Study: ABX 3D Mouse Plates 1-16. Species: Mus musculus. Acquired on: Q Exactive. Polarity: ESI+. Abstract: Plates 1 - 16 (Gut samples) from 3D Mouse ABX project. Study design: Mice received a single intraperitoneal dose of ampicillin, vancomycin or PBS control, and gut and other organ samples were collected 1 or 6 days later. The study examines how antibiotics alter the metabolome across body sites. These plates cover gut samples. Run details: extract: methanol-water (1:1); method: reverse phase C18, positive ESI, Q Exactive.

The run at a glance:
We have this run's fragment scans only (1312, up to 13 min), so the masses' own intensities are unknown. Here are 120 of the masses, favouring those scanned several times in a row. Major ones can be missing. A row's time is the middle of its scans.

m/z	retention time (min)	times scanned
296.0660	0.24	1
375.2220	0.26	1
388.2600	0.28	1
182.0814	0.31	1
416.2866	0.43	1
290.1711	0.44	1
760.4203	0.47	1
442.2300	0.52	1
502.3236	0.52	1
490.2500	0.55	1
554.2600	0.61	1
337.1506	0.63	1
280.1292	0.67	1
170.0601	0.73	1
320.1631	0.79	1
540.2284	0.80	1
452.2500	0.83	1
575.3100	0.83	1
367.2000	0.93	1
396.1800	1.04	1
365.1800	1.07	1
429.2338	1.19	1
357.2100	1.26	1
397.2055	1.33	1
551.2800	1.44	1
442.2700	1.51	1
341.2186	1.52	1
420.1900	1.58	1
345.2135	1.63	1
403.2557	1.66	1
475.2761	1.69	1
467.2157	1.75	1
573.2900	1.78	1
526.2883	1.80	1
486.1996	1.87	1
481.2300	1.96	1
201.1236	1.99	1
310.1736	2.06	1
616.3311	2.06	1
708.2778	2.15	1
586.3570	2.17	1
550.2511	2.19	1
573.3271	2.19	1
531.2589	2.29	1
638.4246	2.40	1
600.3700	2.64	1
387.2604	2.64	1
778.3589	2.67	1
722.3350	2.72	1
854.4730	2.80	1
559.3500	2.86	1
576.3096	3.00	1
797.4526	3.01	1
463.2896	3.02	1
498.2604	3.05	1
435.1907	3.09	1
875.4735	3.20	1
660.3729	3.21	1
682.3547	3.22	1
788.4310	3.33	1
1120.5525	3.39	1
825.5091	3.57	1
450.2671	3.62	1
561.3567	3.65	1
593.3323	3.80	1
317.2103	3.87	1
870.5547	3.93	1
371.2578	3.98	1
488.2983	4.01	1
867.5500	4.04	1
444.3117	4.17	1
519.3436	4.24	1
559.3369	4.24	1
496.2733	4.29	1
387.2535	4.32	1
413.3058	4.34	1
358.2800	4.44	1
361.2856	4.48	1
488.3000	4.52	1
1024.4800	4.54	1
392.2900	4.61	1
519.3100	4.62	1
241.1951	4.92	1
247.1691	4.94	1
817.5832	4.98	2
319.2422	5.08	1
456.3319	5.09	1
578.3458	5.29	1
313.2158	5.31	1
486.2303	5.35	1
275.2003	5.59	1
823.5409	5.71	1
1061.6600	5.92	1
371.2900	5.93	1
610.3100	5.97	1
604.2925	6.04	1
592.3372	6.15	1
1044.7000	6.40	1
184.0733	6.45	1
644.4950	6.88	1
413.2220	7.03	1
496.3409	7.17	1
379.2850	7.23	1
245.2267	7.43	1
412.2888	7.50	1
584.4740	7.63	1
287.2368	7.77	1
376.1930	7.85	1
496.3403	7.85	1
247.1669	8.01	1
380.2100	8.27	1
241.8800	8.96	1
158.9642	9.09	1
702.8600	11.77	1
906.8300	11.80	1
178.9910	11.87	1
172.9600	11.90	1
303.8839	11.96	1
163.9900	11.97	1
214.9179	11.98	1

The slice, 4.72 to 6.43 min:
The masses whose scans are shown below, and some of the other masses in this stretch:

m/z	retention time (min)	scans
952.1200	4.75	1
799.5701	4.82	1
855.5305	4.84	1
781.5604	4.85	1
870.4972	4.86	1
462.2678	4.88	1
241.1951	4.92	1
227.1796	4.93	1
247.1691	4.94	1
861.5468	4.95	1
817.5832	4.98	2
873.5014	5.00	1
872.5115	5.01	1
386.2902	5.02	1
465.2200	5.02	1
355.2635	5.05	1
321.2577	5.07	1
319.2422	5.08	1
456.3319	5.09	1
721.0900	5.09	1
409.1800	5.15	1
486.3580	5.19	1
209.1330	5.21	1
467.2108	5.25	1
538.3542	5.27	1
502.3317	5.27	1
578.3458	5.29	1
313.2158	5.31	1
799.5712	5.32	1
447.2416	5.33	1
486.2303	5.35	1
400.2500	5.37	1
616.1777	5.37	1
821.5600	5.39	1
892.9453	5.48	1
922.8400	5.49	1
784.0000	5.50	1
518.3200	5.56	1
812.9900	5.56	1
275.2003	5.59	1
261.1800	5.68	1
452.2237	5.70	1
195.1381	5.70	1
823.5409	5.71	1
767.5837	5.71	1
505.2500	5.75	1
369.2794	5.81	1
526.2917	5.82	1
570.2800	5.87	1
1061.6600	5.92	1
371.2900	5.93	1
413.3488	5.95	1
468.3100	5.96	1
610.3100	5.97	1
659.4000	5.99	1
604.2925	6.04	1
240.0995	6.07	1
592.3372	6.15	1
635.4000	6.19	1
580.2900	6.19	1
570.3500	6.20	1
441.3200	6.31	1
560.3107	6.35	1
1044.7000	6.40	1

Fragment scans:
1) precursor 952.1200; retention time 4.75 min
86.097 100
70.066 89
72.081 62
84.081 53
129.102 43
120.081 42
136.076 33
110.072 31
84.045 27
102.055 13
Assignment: Fragments with one fitting formula: 136.076 C8H10NO+, 120.081 C8H10N+, 110.072 C5H8N3+, 102.055 C4H8NO2+, 86.097 C5H12N+, 84.081 C5H10N+, 84.045 C4H6NO+, 72.081 C4H10N+, 70.066 C4H8N+. Often a marker: 136.076 (tyrosine immonium), 120.081 (phenylalanine immonium), 110.072 (histidine immonium); isomers are possible.

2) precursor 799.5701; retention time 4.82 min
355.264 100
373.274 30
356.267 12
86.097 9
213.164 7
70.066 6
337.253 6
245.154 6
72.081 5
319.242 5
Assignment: Tentative composition C48H79O9+. Another ion of the same compound would help confirm this.
Peak assignments:
213.164 = C16H21+
245.154 = C16H21O2+
319.242 = C24H31+
337.253 = C24H33O+
355.264 = C24H35O2+
373.274 = C24H37O3+

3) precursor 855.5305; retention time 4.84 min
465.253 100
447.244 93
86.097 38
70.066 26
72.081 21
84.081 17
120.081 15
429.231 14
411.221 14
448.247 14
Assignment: Fragments with one fitting formula: 120.081 C8H10N+, 86.097 C5H12N+, 84.081 C5H10N+, 72.081 C4H10N+, 70.066 C4H8N+. Often a marker: 86.097 (leucine or isoleucine immonium), 84.081 (lysine or pipecolate immonium), 70.066 (proline immonium); isomers are possible.

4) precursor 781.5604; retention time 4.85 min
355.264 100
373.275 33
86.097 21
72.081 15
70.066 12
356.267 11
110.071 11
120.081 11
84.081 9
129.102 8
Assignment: Fragments with one fitting formula: 120.081 C8H10N+, 110.071 C5H8N3+, 86.097 C5H12N+, 84.081 C5H10N+, 72.081 C4H10N+, 70.066 C4H8N+. Often a marker: 86.097 (leucine or isoleucine immonium); isomers are possible.

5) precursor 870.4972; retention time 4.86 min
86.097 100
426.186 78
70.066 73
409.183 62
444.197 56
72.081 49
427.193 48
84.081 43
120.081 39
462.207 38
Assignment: Fragments with one fitting formula: 120.081 C8H10N+, 86.097 C5H12N+, 84.081 C5H10N+, 72.081 C4H10N+, 70.066 C4H8N+. Often a marker: 120.081 (phenylalanine immonium), 86.097 (leucine or isoleucine immonium), 84.081 (lysine or pipecolate immonium); isomers are possible.

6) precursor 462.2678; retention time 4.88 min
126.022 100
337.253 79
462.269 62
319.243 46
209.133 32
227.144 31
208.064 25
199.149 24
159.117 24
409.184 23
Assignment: Tentative composition C26H40NO4S+.
Peak assignments:
126.022 = C2H8NO3S+
159.117 = C12H15+
199.149 = C15H19+
208.064 = C7H14NO4S+
209.133 = C16H17+
227.144 = C16H19O+
319.243 = C24H31+
337.253 = C24H33O+
462.269 = C26H40NO4S+ (precursor)

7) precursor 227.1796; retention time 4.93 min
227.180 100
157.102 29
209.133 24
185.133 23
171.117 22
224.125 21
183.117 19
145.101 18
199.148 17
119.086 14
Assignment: Tentative composition C17H23+.
Peak assignments:
119.086 = C9H11+
145.101 = C11H13+ loss of C6H10
157.102 = C12H13+ loss of C5H10
171.117 = C13H15+ loss of C4H8
183.117 = C14H15+ loss of C3H8
185.133 = C14H17+ loss of C3H6
199.148 = C15H19+ loss of C2H4
227.180 = C17H23+ (precursor)

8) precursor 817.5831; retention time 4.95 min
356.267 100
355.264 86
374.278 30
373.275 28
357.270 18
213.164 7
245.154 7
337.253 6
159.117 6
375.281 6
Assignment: Ion formula C48H81O10+; adduct and structure open.

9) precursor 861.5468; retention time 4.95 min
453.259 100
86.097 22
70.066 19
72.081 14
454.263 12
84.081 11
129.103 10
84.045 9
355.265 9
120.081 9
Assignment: Fragments with one fitting formula: 120.081 C8H10N+, 86.097 C5H12N+, 84.081 C5H10N+, 84.045 C4H6NO+, 72.081 C4H10N+, 70.066 C4H8N+. Often a marker: 86.097 (leucine or isoleucine immonium), 70.066 (proline immonium); isomers are possible.

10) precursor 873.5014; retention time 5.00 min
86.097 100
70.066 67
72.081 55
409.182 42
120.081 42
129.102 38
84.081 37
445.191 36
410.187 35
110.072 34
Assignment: Fragments with one fitting formula: 120.081 C8H10N+, 110.072 C5H8N3+, 86.097 C5H12N+, 84.081 C5H10N+, 72.081 C4H10N+, 70.066 C4H8N+. Often a marker: 120.081 (phenylalanine immonium), 110.072 (histidine immonium), 86.097 (leucine or isoleucine immonium); isomers are possible.

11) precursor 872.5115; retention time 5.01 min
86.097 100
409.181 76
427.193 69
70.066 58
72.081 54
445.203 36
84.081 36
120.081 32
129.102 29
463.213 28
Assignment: Fragments with one fitting formula: 120.081 C8H10N+, 86.097 C5H12N+, 84.081 C5H10N+, 72.081 C4H10N+, 70.066 C4H8N+. Often a marker: 120.081 (phenylalanine immonium), 86.097 (leucine or isoleucine immonium), 84.081 (lysine or pipecolate immonium); isomers are possible.

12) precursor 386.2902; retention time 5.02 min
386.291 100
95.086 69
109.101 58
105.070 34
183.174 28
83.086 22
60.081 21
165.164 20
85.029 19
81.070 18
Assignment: A weak lead: CAR 14:1;O, C21H39NO5, [M+H]+.
Peak assignments:
60.081 = C3H10N+
81.070 = C6H9+
83.086 = C6H11+
85.029 = C4H5O2+
95.086 = C7H11+
105.070 = C8H9+
109.101 = C8H13+
165.164 = C12H21+
183.174 = C12H23O+
386.291 = C21H40NO5+ (precursor)

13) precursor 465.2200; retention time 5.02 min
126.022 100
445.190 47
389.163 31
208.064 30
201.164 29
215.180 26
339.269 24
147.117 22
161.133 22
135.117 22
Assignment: Fragments with one fitting formula: 161.133 C12H17+, 147.117 C11H15+, 135.117 C10H15+.

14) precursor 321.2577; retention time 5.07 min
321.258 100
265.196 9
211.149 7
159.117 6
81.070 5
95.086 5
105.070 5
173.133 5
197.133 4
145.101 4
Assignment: Likely formula C24H36O2 ([M+H-2H2O]+, ion C24H33+).
Peak assignments:
81.070 = C6H9+
95.086 = C7H11+
105.070 = C8H9+
145.101 = C11H13+
159.117 = C12H15+
173.133 = C13H17+
197.133 = C15H17+
211.149 = C16H19+
265.196 = C20H25+ loss of C4H8
321.258 = C24H33+ (precursor)
Structure candidates for C24H36O2 [M+H-2H2O]+, most likely first:
CC12CCC(O)CC1=CC(O)C1C2CCC2(C)C(C3=CCCC3)CCC12: 0.37
CC#CC(C)(O)C1CCC2C3CC=C4CC(O)CCC4(C)C3CCC21C: 0.06
C=CCC1(O)CC2C3CC=C4CC(O)CCC4(C)C3CCC2(C)C1=CC: 0.04
none of these: 0.53

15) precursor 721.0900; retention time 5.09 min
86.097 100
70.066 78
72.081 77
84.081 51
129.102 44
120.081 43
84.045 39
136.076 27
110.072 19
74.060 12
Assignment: Fragments with one fitting formula: 136.076 C8H10NO+, 120.081 C8H10N+, 86.097 C5H12N+, 84.081 C5H10N+, 84.045 C4H6NO+, 74.060 C3H8NO+, 72.081 C4H10N+, 70.066 C4H8N+. Often a marker: 136.076 (tyrosine immonium), 120.081 (phenylalanine immonium), 86.097 (leucine or isoleucine immonium); isomers are possible.

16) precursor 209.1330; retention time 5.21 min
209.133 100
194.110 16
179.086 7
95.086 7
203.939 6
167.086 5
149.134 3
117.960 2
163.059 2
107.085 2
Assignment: Tentative composition C16H17+.
Peak assignments:
95.086 = C7H11+
107.085 = C8H11+
167.086 = C13H11+ loss of C3H6
179.086 = C14H11+ loss of C2H6
194.110 = C15H14+•
209.133 = C16H17+ (precursor)

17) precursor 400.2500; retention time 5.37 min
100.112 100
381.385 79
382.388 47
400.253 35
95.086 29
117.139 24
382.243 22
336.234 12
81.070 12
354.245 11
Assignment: Tentative composition C21H38NO4S+. This scan alone may not settle the call.
Peak assignments:
81.070 = C6H9+
95.086 = C7H11+
100.112 = C6H14N+
354.245 = C20H36NO2S+ loss of CH2O2
382.243 = C21H36NO3S+ loss of H2O
400.253 = C21H38NO4S+ (precursor)

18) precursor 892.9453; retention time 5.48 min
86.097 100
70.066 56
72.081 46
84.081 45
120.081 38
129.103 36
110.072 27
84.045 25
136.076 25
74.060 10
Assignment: Fragments with one fitting formula: 136.076 C8H10NO+, 120.081 C8H10N+, 110.072 C5H8N3+, 86.097 C5H12N+, 84.081 C5H10N+, 84.045 C4H6NO+, 74.060 C3H8NO+, 72.081 C4H10N+, 70.066 C4H8N+. Often a marker: 136.076 (tyrosine immonium), 120.081 (phenylalanine immonium), 110.072 (histidine immonium); isomers are possible.

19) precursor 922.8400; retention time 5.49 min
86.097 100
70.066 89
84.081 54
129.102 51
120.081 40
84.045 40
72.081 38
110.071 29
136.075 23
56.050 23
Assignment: Fragments with one fitting formula: 120.081 C8H10N+, 110.071 C5H8N3+, 86.097 C5H12N+, 84.081 C5H10N+, 84.045 C4H6NO+, 72.081 C4H10N+, 70.066 C4H8N+, 56.050 C3H6N+. Often a marker: 120.081 (phenylalanine immonium), 110.071 (histidine immonium), 86.097 (leucine or isoleucine immonium); isomers are possible.

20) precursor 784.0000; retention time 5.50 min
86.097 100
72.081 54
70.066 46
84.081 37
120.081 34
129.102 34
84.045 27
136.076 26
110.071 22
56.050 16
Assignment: Fragments with one fitting formula: 136.076 C8H10NO+, 120.081 C8H10N+, 110.071 C5H8N3+, 86.097 C5H12N+, 84.081 C5H10N+, 84.045 C4H6NO+, 72.081 C4H10N+, 70.066 C4H8N+, 56.050 C3H6N+. Often a marker: 136.076 (tyrosine immonium), 120.081 (phenylalanine immonium), 110.071 (histidine immonium); isomers are possible.

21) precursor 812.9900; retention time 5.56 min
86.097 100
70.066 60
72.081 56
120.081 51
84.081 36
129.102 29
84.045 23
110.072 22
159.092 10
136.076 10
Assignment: Fragments with one fitting formula: 159.092 C10H11N2+, 136.076 C8H10NO+, 120.081 C8H10N+, 110.072 C5H8N3+, 86.097 C5H12N+, 84.081 C5H10N+, 84.045 C4H6NO+, 72.081 C4H10N+, 70.066 C4H8N+. Often a marker: 120.081 (phenylalanine immonium), 110.072 (histidine immonium), 86.097 (leucine or isoleucine immonium); isomers are possible.

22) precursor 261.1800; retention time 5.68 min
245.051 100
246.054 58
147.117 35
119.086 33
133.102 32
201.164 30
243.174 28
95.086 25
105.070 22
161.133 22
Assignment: Fragments with one fitting formula: 95.086 C7H11+.

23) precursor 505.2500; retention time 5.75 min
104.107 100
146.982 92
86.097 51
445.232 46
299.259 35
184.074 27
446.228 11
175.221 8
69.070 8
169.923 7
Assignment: Fragments with one fitting formula: 104.107 C5H14NO+, 86.097 C5H12N+, 69.070 C5H9+. Often a marker: 104.107 (choline); isomers are possible.

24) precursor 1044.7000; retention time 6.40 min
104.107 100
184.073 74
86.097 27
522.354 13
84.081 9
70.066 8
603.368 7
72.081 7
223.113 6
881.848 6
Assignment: Fragments with one fitting formula: 104.107 C5H14NO+, 86.097 C5H12N+, 84.081 C5H10N+, 72.081 C4H10N+, 70.066 C4H8N+. Often a marker: 104.107 (choline); isomers are possible.

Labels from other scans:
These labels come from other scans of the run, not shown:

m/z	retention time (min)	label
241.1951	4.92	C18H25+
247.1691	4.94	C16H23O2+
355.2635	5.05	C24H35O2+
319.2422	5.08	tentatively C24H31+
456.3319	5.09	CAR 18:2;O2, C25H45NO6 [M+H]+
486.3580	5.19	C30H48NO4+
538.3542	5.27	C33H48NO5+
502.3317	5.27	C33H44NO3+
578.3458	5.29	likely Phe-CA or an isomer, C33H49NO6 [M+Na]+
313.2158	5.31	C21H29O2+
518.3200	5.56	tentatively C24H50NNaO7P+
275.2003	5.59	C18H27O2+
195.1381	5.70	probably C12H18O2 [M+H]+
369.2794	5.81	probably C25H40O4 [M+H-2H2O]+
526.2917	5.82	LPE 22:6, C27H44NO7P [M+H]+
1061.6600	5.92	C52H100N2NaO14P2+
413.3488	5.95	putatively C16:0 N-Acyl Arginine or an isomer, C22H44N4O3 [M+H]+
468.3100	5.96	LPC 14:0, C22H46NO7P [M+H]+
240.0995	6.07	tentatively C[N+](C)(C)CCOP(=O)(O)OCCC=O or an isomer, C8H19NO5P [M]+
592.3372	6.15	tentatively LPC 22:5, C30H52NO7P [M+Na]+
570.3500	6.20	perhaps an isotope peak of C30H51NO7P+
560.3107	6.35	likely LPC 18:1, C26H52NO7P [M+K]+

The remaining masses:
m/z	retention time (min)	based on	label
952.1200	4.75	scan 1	unlabelled
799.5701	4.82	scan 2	tentatively C48H79O9+
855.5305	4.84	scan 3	unlabelled
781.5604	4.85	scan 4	unlabelled
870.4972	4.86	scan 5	unlabelled
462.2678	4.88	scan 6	tentatively C26H40NO4S+
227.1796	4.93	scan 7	tentatively C17H23+
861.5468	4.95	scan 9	unlabelled
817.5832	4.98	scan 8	probably C48H81O10+
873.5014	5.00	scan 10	unlabelled
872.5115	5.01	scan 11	unlabelled
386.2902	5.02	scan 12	tentatively CAR 14:1;O, C21H39NO5 [M+H]+
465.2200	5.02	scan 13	unlabelled
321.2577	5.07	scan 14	probably C24H36O2 [M+H-2H2O]+
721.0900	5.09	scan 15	unlabelled
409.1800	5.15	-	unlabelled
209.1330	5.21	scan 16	tentatively C16H17+
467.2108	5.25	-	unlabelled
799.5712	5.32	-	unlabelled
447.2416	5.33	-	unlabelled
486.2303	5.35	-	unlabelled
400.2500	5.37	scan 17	tentatively C21H38NO4S+
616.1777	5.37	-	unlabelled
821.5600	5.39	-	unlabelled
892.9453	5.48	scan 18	unlabelled
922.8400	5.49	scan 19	unlabelled
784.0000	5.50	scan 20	unlabelled
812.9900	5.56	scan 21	unlabelled
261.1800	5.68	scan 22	unlabelled
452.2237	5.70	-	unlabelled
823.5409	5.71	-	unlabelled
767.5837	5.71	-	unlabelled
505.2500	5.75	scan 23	unlabelled
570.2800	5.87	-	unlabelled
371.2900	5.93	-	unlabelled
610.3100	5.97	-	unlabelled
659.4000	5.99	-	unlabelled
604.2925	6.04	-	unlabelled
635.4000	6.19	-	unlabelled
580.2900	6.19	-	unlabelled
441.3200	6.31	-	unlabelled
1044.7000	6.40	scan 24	unlabelled